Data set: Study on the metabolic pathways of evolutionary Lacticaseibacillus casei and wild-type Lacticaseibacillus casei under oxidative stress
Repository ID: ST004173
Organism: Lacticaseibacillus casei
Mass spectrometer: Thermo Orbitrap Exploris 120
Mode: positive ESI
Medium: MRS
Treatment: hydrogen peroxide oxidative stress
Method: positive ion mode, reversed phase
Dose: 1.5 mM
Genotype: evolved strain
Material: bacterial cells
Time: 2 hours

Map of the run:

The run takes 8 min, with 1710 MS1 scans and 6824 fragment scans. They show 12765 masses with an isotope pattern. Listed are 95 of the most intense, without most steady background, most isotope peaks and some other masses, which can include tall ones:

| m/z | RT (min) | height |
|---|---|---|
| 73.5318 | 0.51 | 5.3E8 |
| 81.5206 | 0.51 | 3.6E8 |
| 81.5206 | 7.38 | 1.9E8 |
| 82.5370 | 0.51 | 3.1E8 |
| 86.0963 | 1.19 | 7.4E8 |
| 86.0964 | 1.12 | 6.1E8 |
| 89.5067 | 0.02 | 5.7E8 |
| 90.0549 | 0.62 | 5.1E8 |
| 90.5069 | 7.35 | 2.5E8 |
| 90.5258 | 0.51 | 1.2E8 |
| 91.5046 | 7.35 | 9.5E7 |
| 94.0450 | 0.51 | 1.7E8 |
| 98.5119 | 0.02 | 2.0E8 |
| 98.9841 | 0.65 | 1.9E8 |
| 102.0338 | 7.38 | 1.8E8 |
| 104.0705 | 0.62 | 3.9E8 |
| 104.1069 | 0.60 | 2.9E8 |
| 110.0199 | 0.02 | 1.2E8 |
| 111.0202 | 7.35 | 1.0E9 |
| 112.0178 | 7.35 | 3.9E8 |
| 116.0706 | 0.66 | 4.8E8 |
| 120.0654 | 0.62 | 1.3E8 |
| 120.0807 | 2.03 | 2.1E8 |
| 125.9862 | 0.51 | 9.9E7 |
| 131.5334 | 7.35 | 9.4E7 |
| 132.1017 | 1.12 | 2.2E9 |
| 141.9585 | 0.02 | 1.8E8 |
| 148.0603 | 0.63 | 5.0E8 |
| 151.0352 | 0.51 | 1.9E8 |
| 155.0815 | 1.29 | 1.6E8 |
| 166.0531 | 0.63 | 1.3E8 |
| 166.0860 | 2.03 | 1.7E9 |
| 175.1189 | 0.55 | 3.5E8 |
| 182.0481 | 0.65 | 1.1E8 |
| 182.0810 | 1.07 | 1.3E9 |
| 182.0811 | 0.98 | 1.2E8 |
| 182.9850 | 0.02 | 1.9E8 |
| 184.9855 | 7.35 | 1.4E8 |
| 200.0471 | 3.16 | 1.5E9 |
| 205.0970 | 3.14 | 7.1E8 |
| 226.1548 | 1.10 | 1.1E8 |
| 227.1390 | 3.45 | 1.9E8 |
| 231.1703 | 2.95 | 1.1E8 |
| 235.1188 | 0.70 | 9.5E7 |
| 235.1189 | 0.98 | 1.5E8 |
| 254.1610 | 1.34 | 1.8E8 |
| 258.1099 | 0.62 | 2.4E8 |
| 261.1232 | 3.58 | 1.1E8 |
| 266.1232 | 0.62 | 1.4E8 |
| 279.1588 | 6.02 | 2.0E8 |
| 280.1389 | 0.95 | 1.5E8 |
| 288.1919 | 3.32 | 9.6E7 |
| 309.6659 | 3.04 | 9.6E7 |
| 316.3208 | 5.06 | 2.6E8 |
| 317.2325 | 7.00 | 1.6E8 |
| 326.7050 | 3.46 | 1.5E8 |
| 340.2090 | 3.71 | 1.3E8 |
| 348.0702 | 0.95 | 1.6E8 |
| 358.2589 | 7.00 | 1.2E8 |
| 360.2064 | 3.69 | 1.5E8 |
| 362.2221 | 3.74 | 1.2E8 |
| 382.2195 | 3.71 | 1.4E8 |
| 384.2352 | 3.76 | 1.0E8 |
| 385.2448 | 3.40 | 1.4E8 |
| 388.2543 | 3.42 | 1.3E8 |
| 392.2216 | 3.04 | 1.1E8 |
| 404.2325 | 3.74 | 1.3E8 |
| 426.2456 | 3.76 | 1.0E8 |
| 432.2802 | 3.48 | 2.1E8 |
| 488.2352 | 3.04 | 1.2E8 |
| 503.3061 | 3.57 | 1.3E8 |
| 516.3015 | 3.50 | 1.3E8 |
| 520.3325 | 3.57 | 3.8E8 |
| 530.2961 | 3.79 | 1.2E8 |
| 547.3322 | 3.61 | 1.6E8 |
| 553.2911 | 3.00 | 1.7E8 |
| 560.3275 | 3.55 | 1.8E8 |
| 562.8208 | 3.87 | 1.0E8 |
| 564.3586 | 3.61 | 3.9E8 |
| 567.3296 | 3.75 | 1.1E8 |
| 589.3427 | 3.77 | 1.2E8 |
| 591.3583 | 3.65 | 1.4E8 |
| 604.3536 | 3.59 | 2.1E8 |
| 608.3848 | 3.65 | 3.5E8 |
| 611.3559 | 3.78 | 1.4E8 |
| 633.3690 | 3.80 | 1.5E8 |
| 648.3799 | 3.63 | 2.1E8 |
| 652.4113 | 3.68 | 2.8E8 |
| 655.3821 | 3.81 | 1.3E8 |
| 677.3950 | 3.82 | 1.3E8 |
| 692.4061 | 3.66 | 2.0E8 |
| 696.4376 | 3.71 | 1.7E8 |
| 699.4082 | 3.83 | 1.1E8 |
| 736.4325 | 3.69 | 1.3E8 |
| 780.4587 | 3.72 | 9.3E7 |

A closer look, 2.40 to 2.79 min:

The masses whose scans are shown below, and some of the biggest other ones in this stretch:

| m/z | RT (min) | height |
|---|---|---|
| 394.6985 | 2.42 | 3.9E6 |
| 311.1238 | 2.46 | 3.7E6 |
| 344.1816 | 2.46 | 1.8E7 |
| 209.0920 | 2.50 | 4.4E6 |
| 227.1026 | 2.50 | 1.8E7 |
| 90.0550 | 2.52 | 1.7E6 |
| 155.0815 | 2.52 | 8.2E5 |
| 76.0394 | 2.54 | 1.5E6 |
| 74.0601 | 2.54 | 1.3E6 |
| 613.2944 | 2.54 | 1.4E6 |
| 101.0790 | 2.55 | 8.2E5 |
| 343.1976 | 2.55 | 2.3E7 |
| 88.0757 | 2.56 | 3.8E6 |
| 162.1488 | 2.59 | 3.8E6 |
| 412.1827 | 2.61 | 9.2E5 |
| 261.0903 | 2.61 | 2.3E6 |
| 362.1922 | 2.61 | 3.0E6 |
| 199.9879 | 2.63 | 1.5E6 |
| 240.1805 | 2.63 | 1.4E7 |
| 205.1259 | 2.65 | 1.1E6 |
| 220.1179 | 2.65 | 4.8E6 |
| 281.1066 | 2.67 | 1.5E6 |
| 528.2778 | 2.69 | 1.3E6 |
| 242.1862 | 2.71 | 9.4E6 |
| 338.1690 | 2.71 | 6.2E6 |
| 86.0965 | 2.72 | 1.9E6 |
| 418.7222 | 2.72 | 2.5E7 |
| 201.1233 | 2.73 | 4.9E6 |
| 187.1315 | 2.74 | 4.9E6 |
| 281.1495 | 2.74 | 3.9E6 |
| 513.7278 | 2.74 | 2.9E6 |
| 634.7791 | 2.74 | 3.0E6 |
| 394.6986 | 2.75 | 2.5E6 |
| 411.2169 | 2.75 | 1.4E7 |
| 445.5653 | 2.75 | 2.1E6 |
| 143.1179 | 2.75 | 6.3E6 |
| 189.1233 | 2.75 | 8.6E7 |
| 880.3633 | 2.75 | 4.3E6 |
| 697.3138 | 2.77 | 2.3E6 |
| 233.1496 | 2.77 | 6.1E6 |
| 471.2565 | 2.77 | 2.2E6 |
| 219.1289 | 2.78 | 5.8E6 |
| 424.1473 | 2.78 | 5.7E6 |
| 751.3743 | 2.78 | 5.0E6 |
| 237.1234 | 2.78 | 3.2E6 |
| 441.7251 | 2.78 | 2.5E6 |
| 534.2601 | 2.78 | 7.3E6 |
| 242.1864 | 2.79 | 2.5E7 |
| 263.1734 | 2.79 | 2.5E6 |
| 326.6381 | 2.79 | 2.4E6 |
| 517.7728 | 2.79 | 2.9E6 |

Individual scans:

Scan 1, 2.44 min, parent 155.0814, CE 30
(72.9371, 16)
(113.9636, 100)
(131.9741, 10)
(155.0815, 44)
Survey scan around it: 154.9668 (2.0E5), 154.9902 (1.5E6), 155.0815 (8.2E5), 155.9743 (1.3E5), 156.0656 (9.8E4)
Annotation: Ion formula C7H11N2O2+; adduct and structure open. Possibly formed in the source. Much of the strong signal is not assigned to this ion. The spectrum may be mixed.

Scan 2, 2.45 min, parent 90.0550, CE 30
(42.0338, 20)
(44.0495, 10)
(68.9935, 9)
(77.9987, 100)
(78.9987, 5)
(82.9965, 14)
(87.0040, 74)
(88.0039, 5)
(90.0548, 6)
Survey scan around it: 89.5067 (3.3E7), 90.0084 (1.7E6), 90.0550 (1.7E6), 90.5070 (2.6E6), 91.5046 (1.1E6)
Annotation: Ion formula C3H8NO2+; adduct and structure open. Much of the strong signal is not assigned to this ion. The spectrum may be mixed.

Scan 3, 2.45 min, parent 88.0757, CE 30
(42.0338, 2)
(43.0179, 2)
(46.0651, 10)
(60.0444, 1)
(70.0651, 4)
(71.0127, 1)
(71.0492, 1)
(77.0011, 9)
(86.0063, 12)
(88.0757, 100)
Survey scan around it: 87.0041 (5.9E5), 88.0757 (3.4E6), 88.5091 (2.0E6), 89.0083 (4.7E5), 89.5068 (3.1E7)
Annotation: Ion formula C4H10NO+; adduct and structure open. Possibly formed in the source.

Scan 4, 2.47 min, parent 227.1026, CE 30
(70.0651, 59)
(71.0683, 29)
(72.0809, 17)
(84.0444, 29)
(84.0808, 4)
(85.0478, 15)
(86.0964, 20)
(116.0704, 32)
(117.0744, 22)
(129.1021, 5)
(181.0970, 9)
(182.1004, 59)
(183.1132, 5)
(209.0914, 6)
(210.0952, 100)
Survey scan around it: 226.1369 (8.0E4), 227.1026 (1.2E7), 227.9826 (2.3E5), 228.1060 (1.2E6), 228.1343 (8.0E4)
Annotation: C10H15N2O4+; most likely C10H14N2O4 as [M+H]+. No structure assigned. Much of the strong signal is not assigned to this ion.

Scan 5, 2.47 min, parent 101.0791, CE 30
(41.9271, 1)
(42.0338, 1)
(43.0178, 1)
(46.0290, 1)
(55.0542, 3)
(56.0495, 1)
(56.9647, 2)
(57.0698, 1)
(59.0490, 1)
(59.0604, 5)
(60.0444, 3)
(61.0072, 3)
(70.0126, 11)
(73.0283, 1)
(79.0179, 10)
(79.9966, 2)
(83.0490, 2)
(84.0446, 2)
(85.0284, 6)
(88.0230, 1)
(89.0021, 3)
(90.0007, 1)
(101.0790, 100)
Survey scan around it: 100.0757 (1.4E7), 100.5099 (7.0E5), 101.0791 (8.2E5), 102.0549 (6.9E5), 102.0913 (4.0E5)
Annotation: No confident match or formula. The spectrum may be mixed.

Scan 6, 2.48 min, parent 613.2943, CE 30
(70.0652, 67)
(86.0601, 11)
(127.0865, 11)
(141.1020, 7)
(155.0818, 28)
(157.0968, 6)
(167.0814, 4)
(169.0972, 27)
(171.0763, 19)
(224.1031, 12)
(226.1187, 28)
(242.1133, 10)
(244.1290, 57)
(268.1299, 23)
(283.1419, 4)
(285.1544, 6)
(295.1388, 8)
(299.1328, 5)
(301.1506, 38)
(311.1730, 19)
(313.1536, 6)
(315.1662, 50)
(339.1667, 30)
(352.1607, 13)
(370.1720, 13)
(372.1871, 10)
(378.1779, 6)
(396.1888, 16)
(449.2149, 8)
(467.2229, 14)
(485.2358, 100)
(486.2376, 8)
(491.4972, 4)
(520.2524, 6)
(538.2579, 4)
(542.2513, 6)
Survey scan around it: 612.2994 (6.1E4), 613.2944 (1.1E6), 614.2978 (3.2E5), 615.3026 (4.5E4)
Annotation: Ion formula probably C25H41N8O10+.
Peak formulas, by exact mass:
520.2524 C23H34N7O7+ loss of C2H7NO3
485.2358 C20H33N6O8+
467.2229 C17H33N5O10+•
449.2149 C20H29N6O6+
396.1888 C19H28N2O7+•
378.1779 C17H24N5O5+
370.1720 C15H24N5O6+
339.1667 C15H23N4O5+
315.1662 C13H23N4O5+
313.1536 C18H21N2O3+
311.1730 C15H19N8+
301.1506 C12H21N4O5+
299.1328 C11H23O9+
295.1388 C12H23O8+
285.1544 C11H25O8+
283.1419 C13H15N8+
244.1290 C10H18N3O4+
242.1133 C10H16N3O4+
226.1187 C10H16N3O3+
224.1031 C10H14N3O3+
171.0763 C7H11N2O3+
169.0972 C8H13N2O2+
167.0814 C8H11N2O2+
157.0968 C7H13N2O2+
155.0818 C7H11N2O2+
141.1020 C7H13N2O+
127.0865 C6H11N2O+
86.0601 C4H8NO+
70.0652 C4H8N+

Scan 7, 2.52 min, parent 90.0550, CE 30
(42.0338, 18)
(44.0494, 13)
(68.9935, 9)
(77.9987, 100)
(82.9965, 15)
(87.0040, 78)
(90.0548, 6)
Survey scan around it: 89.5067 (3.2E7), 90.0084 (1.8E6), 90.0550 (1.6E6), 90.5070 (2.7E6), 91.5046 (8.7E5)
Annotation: Ion formula C3H8NO2+; adduct and structure open. Much of the strong signal is not assigned to this ion. The spectrum may be mixed.

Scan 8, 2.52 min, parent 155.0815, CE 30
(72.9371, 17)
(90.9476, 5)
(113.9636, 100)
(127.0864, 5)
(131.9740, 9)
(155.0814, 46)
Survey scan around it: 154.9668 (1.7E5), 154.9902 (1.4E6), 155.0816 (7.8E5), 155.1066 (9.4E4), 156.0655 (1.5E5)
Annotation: Ion formula C7H11N2O2+; adduct and structure open. Possibly formed in the source. Much of the strong signal is not assigned to this ion. The spectrum may be mixed.

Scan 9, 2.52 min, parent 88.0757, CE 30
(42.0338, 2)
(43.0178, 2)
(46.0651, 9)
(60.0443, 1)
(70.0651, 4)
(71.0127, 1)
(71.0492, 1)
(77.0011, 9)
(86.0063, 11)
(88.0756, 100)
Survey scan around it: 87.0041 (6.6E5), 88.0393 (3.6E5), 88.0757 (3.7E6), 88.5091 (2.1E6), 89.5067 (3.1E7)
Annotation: C4H10NO+; most likely C4H9NO as [M+H]+. No structure assigned.

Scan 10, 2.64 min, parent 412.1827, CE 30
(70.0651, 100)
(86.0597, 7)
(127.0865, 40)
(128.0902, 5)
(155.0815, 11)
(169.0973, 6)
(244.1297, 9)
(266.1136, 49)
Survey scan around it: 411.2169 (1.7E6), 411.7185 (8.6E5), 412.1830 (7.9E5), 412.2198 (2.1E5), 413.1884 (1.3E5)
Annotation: Fragments with one fitting formula: 169.0973 C8H13N2O2+, 155.0815 C7H11N2O2+, 127.0865 C6H11N2O+, 86.0597 C4H8NO+, 70.0651 C4H8N+. Tentative formulas, best first: C17H26N5O7+, score 0.35. The spectrum may be mixed.

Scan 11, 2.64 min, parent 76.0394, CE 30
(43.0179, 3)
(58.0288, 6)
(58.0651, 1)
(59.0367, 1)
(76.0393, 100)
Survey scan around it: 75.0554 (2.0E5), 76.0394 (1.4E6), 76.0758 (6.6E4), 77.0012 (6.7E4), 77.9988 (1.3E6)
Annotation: [M+H]+ of C2H5NO2; best candidate, uncertain: Acetohydroxamic acid, CC(=O)NO. Likely class: Carboxylic acids and derivatives.
Chance of each structure for C2H5NO2 [M+H]+:
Acetohydroxamic acid, CC(=O)NO (0.54)
Glycine, NCC(=O)O (0.06)
other (0.40)
Peak formulas, by exact mass:
76.0393 C2H6NO2+ (precursor)
58.0288 C2H4NO+ loss of H2O

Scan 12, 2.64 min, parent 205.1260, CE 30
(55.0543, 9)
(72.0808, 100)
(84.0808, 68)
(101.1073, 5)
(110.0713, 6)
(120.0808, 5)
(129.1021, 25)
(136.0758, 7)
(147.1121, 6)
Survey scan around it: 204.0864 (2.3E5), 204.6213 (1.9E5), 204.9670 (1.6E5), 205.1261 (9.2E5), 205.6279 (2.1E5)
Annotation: Fragments with one fitting formula: 129.1021 C6H13N2O+, 55.0543 C4H7+.

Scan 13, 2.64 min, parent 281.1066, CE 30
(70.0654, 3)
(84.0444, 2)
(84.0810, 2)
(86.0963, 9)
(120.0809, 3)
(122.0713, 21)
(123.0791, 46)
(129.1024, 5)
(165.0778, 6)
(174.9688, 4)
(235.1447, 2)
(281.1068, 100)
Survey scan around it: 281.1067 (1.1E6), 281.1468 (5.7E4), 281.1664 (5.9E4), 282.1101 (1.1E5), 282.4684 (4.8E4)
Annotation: [M+H]+ of C12H16N4O2S; best candidate, uncertain: Cc1ncc(Cn2c(C)c(CCO)sc2=O)c(N)n1.
Chance of each structure for C12H16N4O2S [M+H]+:
Cc1ncc(Cn2c(C)c(CCO)sc2=O)c(N)n1 (0.61)
other (0.39)
Peak formulas, by exact mass:
281.1068 C12H17N4O2S+ (precursor)
165.0778 C7H9N4O+
129.1024 C6H13N2O+
123.0791 C6H9N3+•
122.0713 C6H8N3+
120.0809 C8H10N+
86.0963 C5H12N+
84.0810 C5H10N+
84.0444 C4H6NO+
70.0654 C4H8N+

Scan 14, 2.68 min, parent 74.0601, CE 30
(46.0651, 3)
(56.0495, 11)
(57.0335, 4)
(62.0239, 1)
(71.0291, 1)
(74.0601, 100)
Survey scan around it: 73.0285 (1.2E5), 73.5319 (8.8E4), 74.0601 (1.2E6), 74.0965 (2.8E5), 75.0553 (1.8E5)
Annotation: Ion formula C3H8NO+; adduct and structure open. Possibly formed in the source.
Peak formulas, by exact mass:
74.0601 C3H8NO+ (precursor)
57.0335 C3H5O+ loss of NH3
56.0495 C3H6N+ loss of H2O
46.0651 C2H8N+ loss of CO

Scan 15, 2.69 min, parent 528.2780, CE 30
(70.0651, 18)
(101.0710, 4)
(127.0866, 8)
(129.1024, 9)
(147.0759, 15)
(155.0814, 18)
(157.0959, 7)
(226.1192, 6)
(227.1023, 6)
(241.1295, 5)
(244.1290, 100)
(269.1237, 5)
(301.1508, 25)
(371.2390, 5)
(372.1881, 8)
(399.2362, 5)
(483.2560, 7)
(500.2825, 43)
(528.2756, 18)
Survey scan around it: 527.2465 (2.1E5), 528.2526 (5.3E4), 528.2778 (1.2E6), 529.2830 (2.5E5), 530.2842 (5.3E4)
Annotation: C22H38N7O8+; most likely C22H37N7O8 as [M+H]+. No structure assigned.
Peak formulas, by exact mass:
528.2756 C22H38N7O8+ (precursor)
500.2825 C21H38N7O7+ loss of CO
483.2560 C21H35N6O7+ loss of CH3NO
372.1881 C15H26N5O6+
301.1508 C12H21N4O5+
244.1290 C10H18N3O4+
241.1295 C10H17N4O3+
227.1023 C10H15N2O4+
226.1192 C10H16N3O3+
155.0814 C7H11N2O2+
147.0759 C5H11N2O3+
129.1024 C6H13N2O+
127.0866 C6H11N2O+
101.0710 C4H9N2O+
70.0651 C4H8N+

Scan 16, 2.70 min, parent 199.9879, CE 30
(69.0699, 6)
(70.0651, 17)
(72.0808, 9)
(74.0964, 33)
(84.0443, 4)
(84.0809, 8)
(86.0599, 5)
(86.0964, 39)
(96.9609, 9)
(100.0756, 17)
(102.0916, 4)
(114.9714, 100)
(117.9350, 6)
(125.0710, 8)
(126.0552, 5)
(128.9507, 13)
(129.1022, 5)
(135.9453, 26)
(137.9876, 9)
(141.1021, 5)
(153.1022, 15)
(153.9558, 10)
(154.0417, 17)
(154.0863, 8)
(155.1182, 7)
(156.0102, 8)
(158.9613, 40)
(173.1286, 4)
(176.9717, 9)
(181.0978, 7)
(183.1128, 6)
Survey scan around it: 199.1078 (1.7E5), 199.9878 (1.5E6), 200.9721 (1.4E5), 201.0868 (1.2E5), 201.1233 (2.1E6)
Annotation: Reads as metal adduct ion.

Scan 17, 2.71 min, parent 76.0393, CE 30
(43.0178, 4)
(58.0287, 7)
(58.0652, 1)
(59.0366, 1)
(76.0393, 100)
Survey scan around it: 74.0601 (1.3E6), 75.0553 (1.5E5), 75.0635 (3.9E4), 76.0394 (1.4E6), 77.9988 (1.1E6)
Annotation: [M+H]+ of C2H5NO2; best candidate, uncertain: Acetohydroxamic acid, CC(=O)NO. Likely class: Carboxylic acids and derivatives.
Chance of each structure for C2H5NO2 [M+H]+:
Acetohydroxamic acid, CC(=O)NO (0.54)
Glycine, NCC(=O)O (0.06)
other (0.40)
Peak formulas, by exact mass:
76.0393 C2H6NO2+ (precursor)
58.0287 C2H4NO+ loss of H2O

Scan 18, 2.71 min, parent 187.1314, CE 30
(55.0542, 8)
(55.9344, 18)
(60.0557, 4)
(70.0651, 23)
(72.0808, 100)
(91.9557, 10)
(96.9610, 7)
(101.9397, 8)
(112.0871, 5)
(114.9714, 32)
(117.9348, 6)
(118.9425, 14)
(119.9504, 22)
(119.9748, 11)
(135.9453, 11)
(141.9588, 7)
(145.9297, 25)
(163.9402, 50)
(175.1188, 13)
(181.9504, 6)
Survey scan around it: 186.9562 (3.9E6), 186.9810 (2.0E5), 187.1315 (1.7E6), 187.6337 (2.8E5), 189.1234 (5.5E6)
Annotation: Fragments with one fitting formula: 112.0871 C5H10N3+, 55.0542 C4H7+. The spectrum may be mixed.

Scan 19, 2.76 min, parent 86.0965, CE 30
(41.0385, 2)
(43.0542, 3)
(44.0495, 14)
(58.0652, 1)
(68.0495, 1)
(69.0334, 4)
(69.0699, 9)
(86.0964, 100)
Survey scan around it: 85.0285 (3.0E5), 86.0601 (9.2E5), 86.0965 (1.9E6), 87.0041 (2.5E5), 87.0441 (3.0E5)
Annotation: C5H12N+; most likely C5H11N as [M+H]+. No structure assigned.
Chance of each structure for C5H11N [M+H]+:
3-methylbutan-1-imine, CC(C)CC=N (0.04)
Piperidine, C1CCNCC1 (0.04)
2-Methylpyrrolidine, CC1CCCN1 (0.04)
other (0.88)
Peak formulas, by exact mass:
86.0964 C5H12N+ (precursor)
69.0699 C5H9+ loss of NH3
58.0652 C3H8N+ loss of C2H4
44.0495 C2H6N+ loss of C3H6
43.0542 C3H7+ loss of C2H5N
41.0385 C3H5+ loss of C2H7N

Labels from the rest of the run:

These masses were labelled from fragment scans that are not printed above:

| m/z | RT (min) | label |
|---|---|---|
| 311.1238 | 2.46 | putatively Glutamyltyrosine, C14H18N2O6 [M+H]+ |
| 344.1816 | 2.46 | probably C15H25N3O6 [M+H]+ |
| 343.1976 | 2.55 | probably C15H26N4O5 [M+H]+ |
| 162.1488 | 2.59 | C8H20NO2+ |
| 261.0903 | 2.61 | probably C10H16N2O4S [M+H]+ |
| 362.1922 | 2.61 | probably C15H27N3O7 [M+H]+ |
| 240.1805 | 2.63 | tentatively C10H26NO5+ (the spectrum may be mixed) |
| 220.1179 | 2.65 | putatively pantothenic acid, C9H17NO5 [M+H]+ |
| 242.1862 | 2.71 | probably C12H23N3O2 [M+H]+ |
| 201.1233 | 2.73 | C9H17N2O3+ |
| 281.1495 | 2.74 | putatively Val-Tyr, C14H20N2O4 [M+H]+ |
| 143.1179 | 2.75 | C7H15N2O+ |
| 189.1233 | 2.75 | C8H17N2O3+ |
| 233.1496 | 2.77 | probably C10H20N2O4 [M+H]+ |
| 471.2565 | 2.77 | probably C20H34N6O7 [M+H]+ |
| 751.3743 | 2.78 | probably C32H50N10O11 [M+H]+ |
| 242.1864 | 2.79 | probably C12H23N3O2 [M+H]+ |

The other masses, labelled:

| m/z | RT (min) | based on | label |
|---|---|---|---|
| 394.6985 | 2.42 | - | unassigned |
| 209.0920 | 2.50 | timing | probably [M+H-H2O]+ of the molecule that gives 227.1026 (C10H14N2O4) |
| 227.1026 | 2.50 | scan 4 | probably C10H14N2O4 [M+H]+ (the spectrum may be mixed) |
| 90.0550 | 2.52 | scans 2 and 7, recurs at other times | probably C3H8NO2+ (the spectrum may be mixed) (perhaps background, or a peak's tail) |
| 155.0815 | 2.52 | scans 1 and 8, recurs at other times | probably C7H11N2O2+ (the spectrum may be mixed) (perhaps background, or a peak's tail) |
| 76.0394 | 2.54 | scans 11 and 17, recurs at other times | tentatively Acetohydroxamic acid, C2H5NO2 [M+H]+ (perhaps background, or a peak's tail) |
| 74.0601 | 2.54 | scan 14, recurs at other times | C3H8NO+ (perhaps background, or a peak's tail) |
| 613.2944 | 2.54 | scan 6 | tentatively C25H41N8O10+ |
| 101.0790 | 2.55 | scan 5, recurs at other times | unassigned (perhaps background, or a peak's tail) |
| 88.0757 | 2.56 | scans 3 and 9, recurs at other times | probably C4H9NO [M+H]+ (perhaps background, or a peak's tail) |
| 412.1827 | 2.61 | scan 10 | unassigned |
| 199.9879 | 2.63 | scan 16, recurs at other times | probably a metal adduct ion (perhaps background, or a peak's tail) |
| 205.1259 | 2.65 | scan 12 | unassigned |
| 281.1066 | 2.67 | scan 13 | tentatively Cc1ncc(Cn2c(C)c(CCO)sc2=O)c(N)n1, C12H16N4O2S [M+H]+ |
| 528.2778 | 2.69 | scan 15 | probably C22H37N7O8 [M+H]+ |
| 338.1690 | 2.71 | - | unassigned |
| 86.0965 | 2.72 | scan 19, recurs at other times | probably C5H11N [M+H]+ (perhaps background, or a peak's tail) |
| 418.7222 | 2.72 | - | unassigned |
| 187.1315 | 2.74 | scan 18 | unassigned |
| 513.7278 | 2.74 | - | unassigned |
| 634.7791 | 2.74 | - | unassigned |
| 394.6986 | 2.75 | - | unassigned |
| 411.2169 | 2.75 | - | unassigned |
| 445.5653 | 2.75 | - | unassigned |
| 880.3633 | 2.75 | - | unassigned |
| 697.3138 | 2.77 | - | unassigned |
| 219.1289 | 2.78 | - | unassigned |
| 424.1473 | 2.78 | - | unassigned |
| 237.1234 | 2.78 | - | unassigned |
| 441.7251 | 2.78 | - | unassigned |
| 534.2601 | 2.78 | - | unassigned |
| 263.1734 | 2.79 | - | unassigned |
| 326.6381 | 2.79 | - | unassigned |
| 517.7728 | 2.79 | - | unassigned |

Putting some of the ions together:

- At 2.50 min, 2 masses probably come from one molecule, C10H14N2O4: 227.1026 [M+H]+ and 209.0920 [M+H-H2O]+.